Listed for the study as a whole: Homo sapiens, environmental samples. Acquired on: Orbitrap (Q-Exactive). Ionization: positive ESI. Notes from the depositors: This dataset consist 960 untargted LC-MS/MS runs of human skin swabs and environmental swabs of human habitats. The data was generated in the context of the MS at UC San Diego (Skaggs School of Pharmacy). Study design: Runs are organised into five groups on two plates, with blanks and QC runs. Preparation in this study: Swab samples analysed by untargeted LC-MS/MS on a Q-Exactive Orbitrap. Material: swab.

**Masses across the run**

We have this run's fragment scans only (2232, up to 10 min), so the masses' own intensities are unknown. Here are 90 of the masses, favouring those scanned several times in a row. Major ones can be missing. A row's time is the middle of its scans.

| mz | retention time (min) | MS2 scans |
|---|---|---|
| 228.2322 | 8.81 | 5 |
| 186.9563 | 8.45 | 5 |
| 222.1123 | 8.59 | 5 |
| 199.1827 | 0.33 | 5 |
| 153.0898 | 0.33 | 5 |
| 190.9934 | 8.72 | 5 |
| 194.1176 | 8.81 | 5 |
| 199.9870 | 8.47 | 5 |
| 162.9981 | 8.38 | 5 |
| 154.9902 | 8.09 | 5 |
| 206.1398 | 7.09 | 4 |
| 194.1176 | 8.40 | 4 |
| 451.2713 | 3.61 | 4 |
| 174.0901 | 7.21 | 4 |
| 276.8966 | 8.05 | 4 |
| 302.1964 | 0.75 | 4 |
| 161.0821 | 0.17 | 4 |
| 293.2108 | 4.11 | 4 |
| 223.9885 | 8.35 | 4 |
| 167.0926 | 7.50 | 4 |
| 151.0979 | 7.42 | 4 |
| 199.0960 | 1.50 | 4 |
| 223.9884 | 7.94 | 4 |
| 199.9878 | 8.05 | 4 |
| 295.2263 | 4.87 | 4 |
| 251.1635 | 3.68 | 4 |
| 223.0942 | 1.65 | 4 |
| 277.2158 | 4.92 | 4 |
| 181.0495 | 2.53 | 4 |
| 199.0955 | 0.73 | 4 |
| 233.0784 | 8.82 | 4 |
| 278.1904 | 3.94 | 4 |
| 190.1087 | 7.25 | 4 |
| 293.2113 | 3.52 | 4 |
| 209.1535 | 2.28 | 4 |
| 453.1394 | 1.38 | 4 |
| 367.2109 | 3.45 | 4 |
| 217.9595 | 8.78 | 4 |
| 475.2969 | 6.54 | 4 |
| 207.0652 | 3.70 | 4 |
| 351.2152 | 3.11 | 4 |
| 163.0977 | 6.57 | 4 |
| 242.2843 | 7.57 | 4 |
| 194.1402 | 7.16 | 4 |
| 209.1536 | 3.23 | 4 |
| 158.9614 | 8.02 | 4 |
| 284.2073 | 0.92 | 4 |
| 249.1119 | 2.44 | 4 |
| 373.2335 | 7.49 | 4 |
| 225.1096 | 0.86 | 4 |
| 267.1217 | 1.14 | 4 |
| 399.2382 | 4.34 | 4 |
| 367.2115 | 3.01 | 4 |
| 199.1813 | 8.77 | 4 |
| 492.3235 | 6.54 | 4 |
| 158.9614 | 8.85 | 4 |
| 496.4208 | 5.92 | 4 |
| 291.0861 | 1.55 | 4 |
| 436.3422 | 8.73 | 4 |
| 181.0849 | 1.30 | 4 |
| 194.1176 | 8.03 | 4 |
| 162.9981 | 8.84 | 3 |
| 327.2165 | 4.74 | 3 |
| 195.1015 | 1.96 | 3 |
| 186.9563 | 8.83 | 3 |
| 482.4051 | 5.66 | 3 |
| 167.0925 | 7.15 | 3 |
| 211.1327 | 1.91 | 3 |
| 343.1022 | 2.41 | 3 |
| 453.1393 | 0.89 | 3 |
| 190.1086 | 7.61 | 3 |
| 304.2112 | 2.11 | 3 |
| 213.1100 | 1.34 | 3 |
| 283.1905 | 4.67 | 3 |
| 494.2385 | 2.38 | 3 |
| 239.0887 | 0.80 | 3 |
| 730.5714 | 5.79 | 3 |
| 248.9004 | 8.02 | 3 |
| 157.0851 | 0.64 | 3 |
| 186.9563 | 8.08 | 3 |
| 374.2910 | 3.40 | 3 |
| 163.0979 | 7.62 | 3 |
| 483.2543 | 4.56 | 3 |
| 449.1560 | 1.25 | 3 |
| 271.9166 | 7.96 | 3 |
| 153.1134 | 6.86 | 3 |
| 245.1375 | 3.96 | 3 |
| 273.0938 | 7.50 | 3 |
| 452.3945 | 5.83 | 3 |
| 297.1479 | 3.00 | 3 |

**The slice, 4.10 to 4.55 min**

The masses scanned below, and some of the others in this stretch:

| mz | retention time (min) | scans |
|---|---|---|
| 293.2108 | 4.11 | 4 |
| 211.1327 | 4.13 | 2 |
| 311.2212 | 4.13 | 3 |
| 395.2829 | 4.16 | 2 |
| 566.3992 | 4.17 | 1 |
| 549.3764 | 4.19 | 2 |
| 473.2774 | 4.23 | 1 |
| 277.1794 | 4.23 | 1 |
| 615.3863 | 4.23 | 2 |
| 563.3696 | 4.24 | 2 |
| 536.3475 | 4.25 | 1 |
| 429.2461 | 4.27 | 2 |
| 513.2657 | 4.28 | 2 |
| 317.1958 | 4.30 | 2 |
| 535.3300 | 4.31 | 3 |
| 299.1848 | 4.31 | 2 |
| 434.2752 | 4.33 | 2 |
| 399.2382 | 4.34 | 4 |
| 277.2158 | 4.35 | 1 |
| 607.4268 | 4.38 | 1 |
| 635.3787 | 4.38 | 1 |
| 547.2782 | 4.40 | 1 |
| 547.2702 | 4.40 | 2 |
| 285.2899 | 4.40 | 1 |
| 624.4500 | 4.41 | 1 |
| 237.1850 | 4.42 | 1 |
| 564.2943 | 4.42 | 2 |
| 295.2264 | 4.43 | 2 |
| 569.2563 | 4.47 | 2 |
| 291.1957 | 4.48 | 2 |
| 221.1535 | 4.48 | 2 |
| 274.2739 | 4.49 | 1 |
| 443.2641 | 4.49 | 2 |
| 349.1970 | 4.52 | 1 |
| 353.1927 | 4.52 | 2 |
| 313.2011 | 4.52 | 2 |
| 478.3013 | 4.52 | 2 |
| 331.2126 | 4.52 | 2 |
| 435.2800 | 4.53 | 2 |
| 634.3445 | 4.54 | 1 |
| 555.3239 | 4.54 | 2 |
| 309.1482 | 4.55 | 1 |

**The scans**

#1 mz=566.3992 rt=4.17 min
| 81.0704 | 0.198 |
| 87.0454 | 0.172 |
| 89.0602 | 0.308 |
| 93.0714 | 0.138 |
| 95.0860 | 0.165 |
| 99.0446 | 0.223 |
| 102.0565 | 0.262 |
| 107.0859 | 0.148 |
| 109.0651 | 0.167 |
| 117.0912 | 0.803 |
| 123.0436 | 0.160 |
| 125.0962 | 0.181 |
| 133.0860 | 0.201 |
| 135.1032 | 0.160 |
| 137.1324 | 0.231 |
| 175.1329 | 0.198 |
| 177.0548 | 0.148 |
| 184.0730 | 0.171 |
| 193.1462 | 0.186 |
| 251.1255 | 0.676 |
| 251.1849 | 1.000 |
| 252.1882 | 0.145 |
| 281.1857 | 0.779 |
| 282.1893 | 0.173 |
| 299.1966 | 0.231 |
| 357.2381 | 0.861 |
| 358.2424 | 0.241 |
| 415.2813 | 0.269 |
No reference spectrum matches. No formula scored well. Low-mass fragments fit 137.1324 C10H17+, 117.0912 C6H13O2+, 109.0651 C7H9O+, 107.0859 C8H11+, 99.0446 C5H7O2+, 95.0860 C7H11+, 89.0602 C4H9O2+, 81.0704 C6H9+. Often a marker: 89.0602 (polyethylene glycol unit); isomers are possible.

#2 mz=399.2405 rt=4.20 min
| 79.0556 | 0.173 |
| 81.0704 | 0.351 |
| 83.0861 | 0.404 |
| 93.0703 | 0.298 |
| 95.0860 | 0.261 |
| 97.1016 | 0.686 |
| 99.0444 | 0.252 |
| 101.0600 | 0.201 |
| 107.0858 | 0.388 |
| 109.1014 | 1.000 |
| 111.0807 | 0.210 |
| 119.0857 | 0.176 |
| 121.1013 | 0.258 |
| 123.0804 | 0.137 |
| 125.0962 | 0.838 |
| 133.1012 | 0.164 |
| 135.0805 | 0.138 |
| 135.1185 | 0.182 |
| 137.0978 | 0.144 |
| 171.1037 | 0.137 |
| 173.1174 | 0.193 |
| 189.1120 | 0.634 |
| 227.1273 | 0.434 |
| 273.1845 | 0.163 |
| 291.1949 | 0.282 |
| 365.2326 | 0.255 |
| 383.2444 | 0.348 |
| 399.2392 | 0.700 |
Composition C21H35O7+; not identified further. (p = 0.94).
Peaks: 81.0704 C6H9+ | 83.0861 C6H11+ | 93.0703 C7H9+ | 95.0860 C7H11+ | 97.1016 C7H13+ | 99.0444 C5H7O2+ | 101.0600 C5H9O2+ | 107.0858 C8H11+ | 109.1014 C8H13+ | 111.0807 C7H11O+ | 119.0857 C9H11+ | 121.1013 C9H13+ | 133.1012 C10H13+ | 173.1174 C9H17O3+ | 189.1120 C9H17O4+ | 227.1273 C12H19O4+ | 273.1845 C18H25O2+ | 291.1949 C18H27O3+ | 399.2392 precursor

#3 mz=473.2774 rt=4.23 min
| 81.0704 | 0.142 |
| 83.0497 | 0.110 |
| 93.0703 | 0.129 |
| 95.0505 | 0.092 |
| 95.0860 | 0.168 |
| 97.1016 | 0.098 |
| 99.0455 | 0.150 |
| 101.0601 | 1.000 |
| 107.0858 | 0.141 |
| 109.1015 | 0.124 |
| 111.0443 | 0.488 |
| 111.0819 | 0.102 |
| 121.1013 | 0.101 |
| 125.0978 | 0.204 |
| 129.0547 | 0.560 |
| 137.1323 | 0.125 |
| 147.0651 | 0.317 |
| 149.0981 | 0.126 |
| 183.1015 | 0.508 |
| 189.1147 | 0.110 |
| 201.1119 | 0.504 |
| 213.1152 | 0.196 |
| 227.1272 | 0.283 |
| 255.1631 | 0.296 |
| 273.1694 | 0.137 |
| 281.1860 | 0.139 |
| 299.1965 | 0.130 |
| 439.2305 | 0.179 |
Ion formula probably C24H41O9+. (p = 0.67).
Peaks: 81.0704 C6H9+ | 83.0497 C5H7O+ | 93.0703 C7H9+ | 95.0860 C7H11+ | 97.1016 C7H13+ | 101.0601 C5H9O2+ | 107.0858 C8H11+ | 109.1015 C8H13+ | 111.0443 C6H7O2+ | 121.1013 C9H13+ | 129.0547 C6H9O3+ | 137.1323 C10H17+ | 147.0651 C6H11O4+ | 183.1015 C10H15O3+ | 201.1119 C10H17O4+ | 227.1272 C12H19O4+ | 273.1694 C14H25O5+

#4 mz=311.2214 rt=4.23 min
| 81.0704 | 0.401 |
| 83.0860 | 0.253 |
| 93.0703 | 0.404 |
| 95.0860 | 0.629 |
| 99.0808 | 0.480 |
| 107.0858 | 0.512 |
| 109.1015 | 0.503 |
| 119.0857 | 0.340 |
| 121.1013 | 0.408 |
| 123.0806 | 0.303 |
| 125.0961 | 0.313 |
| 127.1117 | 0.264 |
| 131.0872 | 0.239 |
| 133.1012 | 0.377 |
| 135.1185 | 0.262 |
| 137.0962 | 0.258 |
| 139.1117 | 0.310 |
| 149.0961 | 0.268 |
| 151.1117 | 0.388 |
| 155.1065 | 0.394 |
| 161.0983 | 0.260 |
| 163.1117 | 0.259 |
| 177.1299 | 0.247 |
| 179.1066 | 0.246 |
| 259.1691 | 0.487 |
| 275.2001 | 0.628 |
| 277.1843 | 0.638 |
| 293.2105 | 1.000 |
Composition C18H31O4+; not identified further. (p = 1.00).
Peaks: 81.0704 C6H9+ | 83.0860 C6H11+ | 93.0703 C7H9+ | 95.0860 C7H11+ | 99.0808 C6H11O+ | 107.0858 C8H11+ | 109.1015 C8H13+ | 119.0857 C9H11+ | 121.1013 C9H13+ | 127.1117 C8H15O+ | 133.1012 C10H13+ | 137.0962 C9H13O+ | 139.1117 C9H15O+ | 149.0961 C10H13O+ | 151.1117 C10H15O+ | 155.1065 C9H15O2+ | 163.1117 C11H15O+ | 179.1066 C11H15O2+ | 259.1691 C17H23O2+ | 275.2001 C18H27O2+ (loss of 2 H2O) | 293.2105 C18H29O3+ (loss of H2O)

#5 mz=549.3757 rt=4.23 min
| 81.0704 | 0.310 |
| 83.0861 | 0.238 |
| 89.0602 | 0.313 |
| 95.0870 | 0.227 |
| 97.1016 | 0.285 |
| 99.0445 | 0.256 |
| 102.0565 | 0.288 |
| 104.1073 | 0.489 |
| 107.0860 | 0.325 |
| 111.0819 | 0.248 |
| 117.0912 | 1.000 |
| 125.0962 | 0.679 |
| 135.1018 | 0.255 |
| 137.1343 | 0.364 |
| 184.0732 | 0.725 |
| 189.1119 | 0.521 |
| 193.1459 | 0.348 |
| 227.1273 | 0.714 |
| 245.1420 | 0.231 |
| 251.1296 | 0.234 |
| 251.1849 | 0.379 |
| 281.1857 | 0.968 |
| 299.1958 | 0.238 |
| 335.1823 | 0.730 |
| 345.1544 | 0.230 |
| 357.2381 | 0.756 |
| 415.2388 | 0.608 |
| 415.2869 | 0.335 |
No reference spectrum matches. Tentative formulas, best first: C27H53N2O9+, score 0.09. Low-mass fragments fit 135.1018 C6H15O3+, 117.0912 C6H13O2+, 107.0860 C8H11+, 104.1073 C5H14NO+, 99.0445 C5H7O2+, 97.1016 C7H13+, 89.0602 C4H9O2+, 83.0861 C6H11+, 81.0704 C6H9+. Often a marker: 104.1073 (choline), 89.0602 (polyethylene glycol unit); isomers are possible.

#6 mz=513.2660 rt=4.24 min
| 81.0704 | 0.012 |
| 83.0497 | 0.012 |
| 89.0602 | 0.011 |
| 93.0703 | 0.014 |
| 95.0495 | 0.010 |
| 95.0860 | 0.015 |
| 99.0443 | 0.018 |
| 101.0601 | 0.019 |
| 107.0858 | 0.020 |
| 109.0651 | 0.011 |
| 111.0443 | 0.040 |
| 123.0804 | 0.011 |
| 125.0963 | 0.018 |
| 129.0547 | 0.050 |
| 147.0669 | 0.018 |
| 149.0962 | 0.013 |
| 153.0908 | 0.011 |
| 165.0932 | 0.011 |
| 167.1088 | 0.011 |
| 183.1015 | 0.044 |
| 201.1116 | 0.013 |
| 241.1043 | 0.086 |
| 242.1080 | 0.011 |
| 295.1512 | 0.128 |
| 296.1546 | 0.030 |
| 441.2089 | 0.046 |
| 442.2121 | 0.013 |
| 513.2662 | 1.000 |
Likely formula C24H42O10 ([M+Na]+, ion C24H42NaO10+). This ion alone may not settle the call. (p = 0.92).
Peaks: 81.0704 C6H9+ | 83.0497 C5H7O+ | 89.0602 C4H9O2+ | 93.0703 C7H9+ | 95.0495 C6H7O+ | 95.0860 C7H11+ | 99.0443 C5H7O2+ | 101.0601 C5H9O2+ | 107.0858 C8H11+ | 109.0651 C7H9O+ | 111.0443 C6H7O2+ | 129.0547 C6H9O3+ | 149.0962 C10H13O+ | 153.0908 C9H13O2+ | 183.1015 C10H15O3+ | 201.1116 C10H17O4+ | 241.1043 C10H18NaO5+ | 295.1512 C14H24NaO5+ | 441.2089 C20H34NaO9+ (loss of C4H8O) | 513.2662 precursor

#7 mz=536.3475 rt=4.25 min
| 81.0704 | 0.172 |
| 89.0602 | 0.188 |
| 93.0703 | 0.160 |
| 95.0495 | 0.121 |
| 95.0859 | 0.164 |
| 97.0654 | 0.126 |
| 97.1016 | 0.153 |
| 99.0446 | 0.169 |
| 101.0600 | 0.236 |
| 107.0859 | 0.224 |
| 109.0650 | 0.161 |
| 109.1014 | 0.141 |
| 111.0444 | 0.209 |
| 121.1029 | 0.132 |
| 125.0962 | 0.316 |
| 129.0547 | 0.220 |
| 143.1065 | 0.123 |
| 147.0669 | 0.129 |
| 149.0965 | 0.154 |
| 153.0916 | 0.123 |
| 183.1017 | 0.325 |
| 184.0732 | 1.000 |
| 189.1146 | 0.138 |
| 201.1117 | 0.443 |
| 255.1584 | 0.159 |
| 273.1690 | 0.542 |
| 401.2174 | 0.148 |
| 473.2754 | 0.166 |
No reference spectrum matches. No formula scored well. Low-mass fragments fit 149.0965 C10H13O+, 111.0444 C6H7O2+, 109.1014 C8H13+, 109.0650 C7H9O+, 107.0859 C8H11+, 101.0600 C5H9O2+, 99.0446 C5H7O2+, 97.1016 C7H13+, 97.0654 C6H9O+, 95.0859 C7H11+, 95.0495 C6H7O+, 93.0703 C7H9+, 89.0602 C4H9O2+, 81.0704 C6H9+. Often a marker: 89.0602 (polyethylene glycol unit); isomers are possible.

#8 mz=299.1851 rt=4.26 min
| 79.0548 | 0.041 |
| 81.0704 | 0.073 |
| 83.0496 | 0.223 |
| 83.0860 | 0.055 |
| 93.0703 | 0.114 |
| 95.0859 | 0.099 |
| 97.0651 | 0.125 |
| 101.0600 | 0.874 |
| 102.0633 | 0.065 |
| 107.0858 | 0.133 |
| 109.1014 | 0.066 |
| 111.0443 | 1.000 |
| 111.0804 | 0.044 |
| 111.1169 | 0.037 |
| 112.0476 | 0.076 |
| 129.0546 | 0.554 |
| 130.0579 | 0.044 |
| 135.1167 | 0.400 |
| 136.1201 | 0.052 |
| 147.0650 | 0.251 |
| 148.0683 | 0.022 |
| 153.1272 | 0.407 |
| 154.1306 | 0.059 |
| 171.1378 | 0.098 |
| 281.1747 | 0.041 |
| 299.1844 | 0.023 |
Composition C16H27O5+; not identified further. (p = 1.00).
Peaks: 79.0548 C6H7+ | 81.0704 C6H9+ | 83.0496 C5H7O+ | 83.0860 C6H11+ | 93.0703 C7H9+ | 95.0859 C7H11+ | 97.0651 C6H9O+ | 101.0600 C5H9O2+ | 107.0858 C8H11+ | 109.1014 C8H13+ | 111.0443 C6H7O2+ | 111.0804 C7H11O+ | 129.0546 C6H9O3+ | 135.1167 C10H15+ | 147.0650 C6H11O4+ | 153.1272 C10H17O+ | 171.1378 C10H19O2+ | 281.1747 C16H25O4+ (loss of H2O) | 299.1844 precursor

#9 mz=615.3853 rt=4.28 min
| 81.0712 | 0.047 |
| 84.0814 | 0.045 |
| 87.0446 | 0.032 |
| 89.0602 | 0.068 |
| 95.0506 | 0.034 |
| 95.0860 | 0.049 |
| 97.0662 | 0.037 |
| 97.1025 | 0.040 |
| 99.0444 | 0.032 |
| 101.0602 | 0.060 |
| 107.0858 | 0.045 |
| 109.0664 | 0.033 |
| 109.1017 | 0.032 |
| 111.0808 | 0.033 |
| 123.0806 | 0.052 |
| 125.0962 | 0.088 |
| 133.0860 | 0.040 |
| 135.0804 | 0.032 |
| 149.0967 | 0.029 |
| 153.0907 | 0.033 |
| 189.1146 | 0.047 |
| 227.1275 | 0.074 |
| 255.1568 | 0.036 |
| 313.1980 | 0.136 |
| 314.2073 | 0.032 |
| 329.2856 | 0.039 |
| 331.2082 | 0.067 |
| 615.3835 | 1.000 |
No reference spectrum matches. No formula scored well. Low-mass fragments fit 149.0967 C10H13O+, 111.0808 C7H11O+, 109.1017 C8H13+, 107.0858 C8H11+, 101.0602 C5H9O2+, 99.0444 C5H7O2+, 95.0860 C7H11+, 89.0602 C4H9O2+, 87.0446 C4H7O2+, 84.0814 C5H10N+. Often a marker: 89.0602 (polyethylene glycol unit), 84.0814 (lysine or pipecolate immonium); isomers are possible.

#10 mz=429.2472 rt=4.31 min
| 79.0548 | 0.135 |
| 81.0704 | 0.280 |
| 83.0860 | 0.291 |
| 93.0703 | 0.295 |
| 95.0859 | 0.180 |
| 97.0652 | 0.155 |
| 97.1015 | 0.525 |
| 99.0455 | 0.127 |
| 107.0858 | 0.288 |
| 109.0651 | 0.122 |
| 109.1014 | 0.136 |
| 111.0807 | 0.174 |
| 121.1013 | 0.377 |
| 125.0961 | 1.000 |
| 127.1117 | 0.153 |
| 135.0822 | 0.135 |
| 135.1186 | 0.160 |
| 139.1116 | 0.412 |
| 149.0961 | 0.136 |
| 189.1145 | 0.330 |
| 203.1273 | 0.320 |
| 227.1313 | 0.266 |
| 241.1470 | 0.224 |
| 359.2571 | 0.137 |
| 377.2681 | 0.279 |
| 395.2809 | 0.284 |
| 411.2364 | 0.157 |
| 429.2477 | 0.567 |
Composition C22H37O8+; not identified further. (p = 0.98).
Peaks: 79.0548 C6H7+ | 81.0704 C6H9+ | 83.0860 C6H11+ | 93.0703 C7H9+ | 95.0859 C7H11+ | 97.0652 C6H9O+ | 97.1015 C7H13+ | 107.0858 C8H11+ | 109.0651 C7H9O+ | 109.1014 C8H13+ | 111.0807 C7H11O+ | 121.1013 C9H13+ | 127.1117 C8H15O+ | 139.1116 C9H15O+ | 149.0961 C10H13O+ | 203.1273 C10H19O4+ | 411.2364 C22H35O7+ (loss of H2O) | 429.2477 precursor

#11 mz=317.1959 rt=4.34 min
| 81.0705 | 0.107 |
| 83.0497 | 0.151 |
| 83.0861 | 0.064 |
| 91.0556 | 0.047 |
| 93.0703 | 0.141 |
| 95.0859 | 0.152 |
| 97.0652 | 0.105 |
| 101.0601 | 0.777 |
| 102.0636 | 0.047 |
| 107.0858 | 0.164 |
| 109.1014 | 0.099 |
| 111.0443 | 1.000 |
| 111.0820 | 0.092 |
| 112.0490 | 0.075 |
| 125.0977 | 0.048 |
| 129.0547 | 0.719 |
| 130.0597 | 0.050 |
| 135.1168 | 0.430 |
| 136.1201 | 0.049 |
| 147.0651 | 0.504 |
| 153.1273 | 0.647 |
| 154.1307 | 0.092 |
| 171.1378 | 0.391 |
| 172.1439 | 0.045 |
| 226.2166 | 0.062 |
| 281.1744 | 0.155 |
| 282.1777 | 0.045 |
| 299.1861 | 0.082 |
Likely formula C16H28O6 ([M+H]+, ion C16H29O6+). (p = 0.97).
Peaks: 81.0705 C6H9+ | 83.0497 C5H7O+ | 83.0861 C6H11+ | 93.0703 C7H9+ | 95.0859 C7H11+ | 97.0652 C6H9O+ | 101.0601 C5H9O2+ | 107.0858 C8H11+ | 109.1014 C8H13+ | 111.0443 C6H7O2+ | 129.0547 C6H9O3+ | 135.1168 C10H15+ | 147.0651 C6H11O4+ | 153.1273 C10H17O+ | 171.1378 C10H19O2+ | 281.1744 C16H25O4+ (loss of 2 H2O) | 299.1861 C16H27O5+ (loss of H2O)

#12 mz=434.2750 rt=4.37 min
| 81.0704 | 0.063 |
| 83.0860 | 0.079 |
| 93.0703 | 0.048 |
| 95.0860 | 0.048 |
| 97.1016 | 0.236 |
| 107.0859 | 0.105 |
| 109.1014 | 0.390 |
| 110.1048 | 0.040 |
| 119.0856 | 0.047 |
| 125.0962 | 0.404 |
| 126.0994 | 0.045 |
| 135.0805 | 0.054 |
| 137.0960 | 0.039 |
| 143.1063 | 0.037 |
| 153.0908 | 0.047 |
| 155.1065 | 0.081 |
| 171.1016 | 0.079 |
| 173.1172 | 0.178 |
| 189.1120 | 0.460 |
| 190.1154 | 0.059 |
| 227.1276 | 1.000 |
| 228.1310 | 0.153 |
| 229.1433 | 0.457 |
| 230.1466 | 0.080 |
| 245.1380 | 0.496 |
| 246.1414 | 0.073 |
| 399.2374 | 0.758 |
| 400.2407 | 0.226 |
Likely formula C21H36O8 ([M+NH4]+, ion C21H40NO8+). (p = 0.99).
Peaks: 81.0704 C6H9+ | 83.0860 C6H11+ | 93.0703 C7H9+ | 95.0860 C7H11+ | 97.1016 C7H13+ | 107.0859 C8H11+ | 109.1014 C8H13+ | 119.0856 C9H11+ | 153.0908 C9H13O2+ | 155.1065 C9H15O2+ | 171.1016 C9H15O3+ | 173.1172 C9H17O3+ | 189.1120 C9H17O4+ | 227.1276 C12H19O4+ | 229.1433 C12H21O4+ | 245.1380 C12H21O5+ | 399.2374 C21H35O7+ (loss of H2O + NH3)

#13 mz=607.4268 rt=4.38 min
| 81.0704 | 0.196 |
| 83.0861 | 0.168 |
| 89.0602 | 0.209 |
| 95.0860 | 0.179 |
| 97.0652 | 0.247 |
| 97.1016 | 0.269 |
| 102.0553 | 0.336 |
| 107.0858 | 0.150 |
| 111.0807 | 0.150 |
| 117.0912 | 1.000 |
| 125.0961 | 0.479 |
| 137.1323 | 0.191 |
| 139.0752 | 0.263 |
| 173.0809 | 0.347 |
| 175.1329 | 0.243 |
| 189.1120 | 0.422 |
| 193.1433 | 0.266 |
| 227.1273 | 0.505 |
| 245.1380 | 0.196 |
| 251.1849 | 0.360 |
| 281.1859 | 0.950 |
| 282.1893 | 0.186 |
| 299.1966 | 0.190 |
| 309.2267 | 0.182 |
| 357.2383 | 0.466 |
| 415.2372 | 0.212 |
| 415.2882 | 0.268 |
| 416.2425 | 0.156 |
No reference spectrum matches. No formula scored well. Low-mass fragments fit 137.1323 C10H17+, 117.0912 C6H13O2+, 111.0807 C7H11O+, 107.0858 C8H11+, 102.0553 C4H8NO2+, 97.1016 C7H13+, 97.0652 C6H9O+, 95.0860 C7H11+, 89.0602 C4H9O2+, 83.0861 C6H11+, 81.0704 C6H9+. Often a marker: 89.0602 (polyethylene glycol unit); isomers are possible.

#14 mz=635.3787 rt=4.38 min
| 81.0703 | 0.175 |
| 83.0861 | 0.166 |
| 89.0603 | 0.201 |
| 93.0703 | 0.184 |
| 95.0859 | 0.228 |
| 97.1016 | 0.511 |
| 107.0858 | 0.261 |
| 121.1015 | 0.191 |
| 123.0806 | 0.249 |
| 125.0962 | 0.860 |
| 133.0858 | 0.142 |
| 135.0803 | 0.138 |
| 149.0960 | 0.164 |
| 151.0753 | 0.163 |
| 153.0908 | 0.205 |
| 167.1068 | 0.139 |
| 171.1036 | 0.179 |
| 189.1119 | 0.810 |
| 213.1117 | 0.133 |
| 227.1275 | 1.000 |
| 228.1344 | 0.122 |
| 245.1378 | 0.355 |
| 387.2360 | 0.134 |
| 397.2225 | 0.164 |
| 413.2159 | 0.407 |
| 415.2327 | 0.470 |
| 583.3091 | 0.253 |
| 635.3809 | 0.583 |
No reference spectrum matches. Tentative formulas, best first: C35H55O10+, score 0.70. If C35H55O10+: fragments: 415.2327 C21H35O8+, 413.2159 C21H33O8+, 397.2225 C21H33O7+, 245.1378 C12H21O5+, 227.1275 C12H19O4+, 213.1117 C11H17O4+, 189.1119 C9H17O4+, 167.1068 C10H15O2+, 153.0908 C9H13O2+, 151.0753 C9H11O2+, 149.0960 C10H13O+, 121.1015 C9H13+, 107.0858 C8H11+, 97.1016 C7H13+, 95.0859 C7H11+, 93.0703 C7H9+, 83.0861 C6H11+, 81.0703 C6H9+.

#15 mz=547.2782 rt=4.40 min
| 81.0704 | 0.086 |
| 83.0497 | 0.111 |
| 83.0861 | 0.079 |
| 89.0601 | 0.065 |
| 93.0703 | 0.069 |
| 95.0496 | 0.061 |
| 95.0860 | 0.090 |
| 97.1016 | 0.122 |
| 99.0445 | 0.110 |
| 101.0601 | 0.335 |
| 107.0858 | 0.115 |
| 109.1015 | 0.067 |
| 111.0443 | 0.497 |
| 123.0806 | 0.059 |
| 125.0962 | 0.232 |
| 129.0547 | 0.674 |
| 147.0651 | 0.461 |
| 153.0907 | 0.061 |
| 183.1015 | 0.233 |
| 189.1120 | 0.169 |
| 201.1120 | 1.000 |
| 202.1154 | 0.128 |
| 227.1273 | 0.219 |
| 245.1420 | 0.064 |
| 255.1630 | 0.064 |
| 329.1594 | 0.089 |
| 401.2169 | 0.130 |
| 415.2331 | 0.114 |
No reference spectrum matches. Tentative formulas, best first: C25H44N2O9P+, score 0.25. Low-mass fragments fit 111.0443 C6H7O2+, 109.1015 C8H13+, 107.0858 C8H11+, 101.0601 C5H9O2+, 99.0445 C5H7O2+, 97.1016 C7H13+, 95.0860 C7H11+, 95.0496 C6H7O+, 93.0703 C7H9+, 89.0601 C4H9O2+, 83.0861 C6H11+, 83.0497 C5H7O+, 81.0704 C6H9+.

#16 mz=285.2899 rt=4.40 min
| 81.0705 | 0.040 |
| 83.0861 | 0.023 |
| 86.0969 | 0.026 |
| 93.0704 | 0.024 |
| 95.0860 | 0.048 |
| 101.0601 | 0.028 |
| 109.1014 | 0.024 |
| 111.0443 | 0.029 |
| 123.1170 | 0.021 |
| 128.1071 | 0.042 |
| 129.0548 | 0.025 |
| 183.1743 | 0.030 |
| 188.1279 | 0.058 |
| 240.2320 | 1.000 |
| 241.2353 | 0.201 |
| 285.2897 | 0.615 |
[M+H]+ of C17H36N2O; probably N-[3-(Dimethylamino)propyl]dodecanamide, CCCCCCCCCCCC(=O)NCCCN(C)C or a near isomer. (p = 0.87). Likely class: Fatty Acyls.
Peaks: 95.0860 C7H11+ | 128.1071 C7H14NO+ | 240.2320 C15H30NO+ (loss of C2H7N) | 285.2897 precursor

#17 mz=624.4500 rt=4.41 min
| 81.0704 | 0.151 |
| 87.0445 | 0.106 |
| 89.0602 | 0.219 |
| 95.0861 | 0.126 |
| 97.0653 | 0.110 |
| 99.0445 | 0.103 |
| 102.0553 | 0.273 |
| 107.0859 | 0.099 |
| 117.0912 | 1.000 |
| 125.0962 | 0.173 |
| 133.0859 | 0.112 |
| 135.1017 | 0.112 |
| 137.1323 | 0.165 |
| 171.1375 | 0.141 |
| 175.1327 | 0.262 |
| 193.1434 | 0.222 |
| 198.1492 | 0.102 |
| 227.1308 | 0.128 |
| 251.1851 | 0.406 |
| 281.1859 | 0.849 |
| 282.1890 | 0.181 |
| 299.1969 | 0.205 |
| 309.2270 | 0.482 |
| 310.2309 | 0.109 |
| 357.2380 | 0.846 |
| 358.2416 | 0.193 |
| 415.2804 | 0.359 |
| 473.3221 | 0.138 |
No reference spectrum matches. No formula scored well. Low-mass fragments fit 137.1323 C10H17+, 135.1017 C6H15O3+, 117.0912 C6H13O2+, 107.0859 C8H11+, 102.0553 C4H8NO2+, 99.0445 C5H7O2+, 97.0653 C6H9O+, 95.0861 C7H11+, 89.0602 C4H9O2+, 87.0445 C4H7O2+, 81.0704 C6H9+. Often a marker: 89.0602 (polyethylene glycol unit); isomers are possible.

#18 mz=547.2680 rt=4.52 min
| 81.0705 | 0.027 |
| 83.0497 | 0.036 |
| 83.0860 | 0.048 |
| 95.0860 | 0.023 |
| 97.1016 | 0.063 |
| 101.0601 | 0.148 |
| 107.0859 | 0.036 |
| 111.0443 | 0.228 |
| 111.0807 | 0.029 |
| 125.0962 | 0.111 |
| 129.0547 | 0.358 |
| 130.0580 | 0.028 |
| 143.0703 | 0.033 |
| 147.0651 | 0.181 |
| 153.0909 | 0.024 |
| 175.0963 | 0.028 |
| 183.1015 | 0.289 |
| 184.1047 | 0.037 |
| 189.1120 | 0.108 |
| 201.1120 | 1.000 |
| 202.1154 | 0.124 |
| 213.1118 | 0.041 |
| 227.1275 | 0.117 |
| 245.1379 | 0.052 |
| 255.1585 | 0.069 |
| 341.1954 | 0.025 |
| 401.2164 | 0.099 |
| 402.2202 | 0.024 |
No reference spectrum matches. No formula scored well. Low-mass fragments fit 111.0443 C6H7O2+, 101.0601 C5H9O2+, 97.1016 C7H13+.

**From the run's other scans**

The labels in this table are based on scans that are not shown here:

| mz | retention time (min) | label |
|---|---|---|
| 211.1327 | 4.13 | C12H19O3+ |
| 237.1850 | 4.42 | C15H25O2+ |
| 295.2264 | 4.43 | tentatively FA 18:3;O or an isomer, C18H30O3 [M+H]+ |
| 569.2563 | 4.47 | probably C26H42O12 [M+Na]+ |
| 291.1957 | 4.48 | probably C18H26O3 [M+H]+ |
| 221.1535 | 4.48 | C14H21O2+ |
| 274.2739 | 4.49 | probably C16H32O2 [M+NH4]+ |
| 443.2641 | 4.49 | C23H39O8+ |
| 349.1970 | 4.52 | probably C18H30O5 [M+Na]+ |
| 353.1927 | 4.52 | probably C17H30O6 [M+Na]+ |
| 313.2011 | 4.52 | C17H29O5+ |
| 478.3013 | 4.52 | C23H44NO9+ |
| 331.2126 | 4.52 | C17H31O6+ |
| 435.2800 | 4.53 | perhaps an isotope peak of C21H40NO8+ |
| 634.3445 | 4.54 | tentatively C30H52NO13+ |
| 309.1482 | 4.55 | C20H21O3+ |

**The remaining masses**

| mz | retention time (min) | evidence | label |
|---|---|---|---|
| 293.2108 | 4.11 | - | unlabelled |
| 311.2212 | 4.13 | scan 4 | C18H31O4+ |
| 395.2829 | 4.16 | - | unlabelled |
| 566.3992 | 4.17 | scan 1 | unlabelled |
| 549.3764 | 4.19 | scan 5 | unlabelled |
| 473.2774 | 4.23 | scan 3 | tentatively C24H41O9+ |
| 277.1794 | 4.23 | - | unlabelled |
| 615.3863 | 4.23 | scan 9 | unlabelled |
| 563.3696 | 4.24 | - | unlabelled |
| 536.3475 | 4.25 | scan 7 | unlabelled |
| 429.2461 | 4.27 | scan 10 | C22H37O8+ |
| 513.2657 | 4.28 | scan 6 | probably C24H42O10 [M+Na]+ |
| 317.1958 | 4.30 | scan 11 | probably C16H28O6 [M+H]+ |
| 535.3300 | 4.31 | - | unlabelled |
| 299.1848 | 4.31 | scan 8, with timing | probably [M+H-H2O]+ of the molecule that gives 317.1958 (C16H28O6) |
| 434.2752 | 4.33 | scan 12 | probably C21H36O8 [M+NH4]+ |
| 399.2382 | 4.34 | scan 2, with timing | probably [M+H-H2O]+ of the molecule that gives 434.2752 (C21H36O8) |
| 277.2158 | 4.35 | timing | probably [M+H-H2O]+ of the molecule that gives 295.2264 (tentatively FA 18:3;O or an isomer) |
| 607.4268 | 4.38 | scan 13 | unlabelled |
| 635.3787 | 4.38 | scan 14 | unlabelled |
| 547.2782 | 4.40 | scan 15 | unlabelled |
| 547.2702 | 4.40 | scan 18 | unlabelled |
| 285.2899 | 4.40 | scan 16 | likely N-[3-(Dimethylamino)propyl]dodecanamide or an isomer, C17H36N2O [M+H]+, usually a lab contaminant |
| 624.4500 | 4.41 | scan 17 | unlabelled |
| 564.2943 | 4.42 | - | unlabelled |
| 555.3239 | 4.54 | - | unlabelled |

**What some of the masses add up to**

- At 4.30 min, 2 masses probably come from one molecule, C16H28O6: 317.1958 [M+H]+ and 299.1848 [M+H-H2O]+.
- At 4.33 min, 2 masses probably come from one molecule, C21H36O8: 434.2752 [M+NH4]+ and 399.2382 [M+H-H2O]+.
- At 4.43 min, 2 masses probably come from one molecule, tentatively FA 18:3;O or an isomer (C18H30O3): 295.2264 [M+H]+ and 277.2158 [M+H-H2O]+.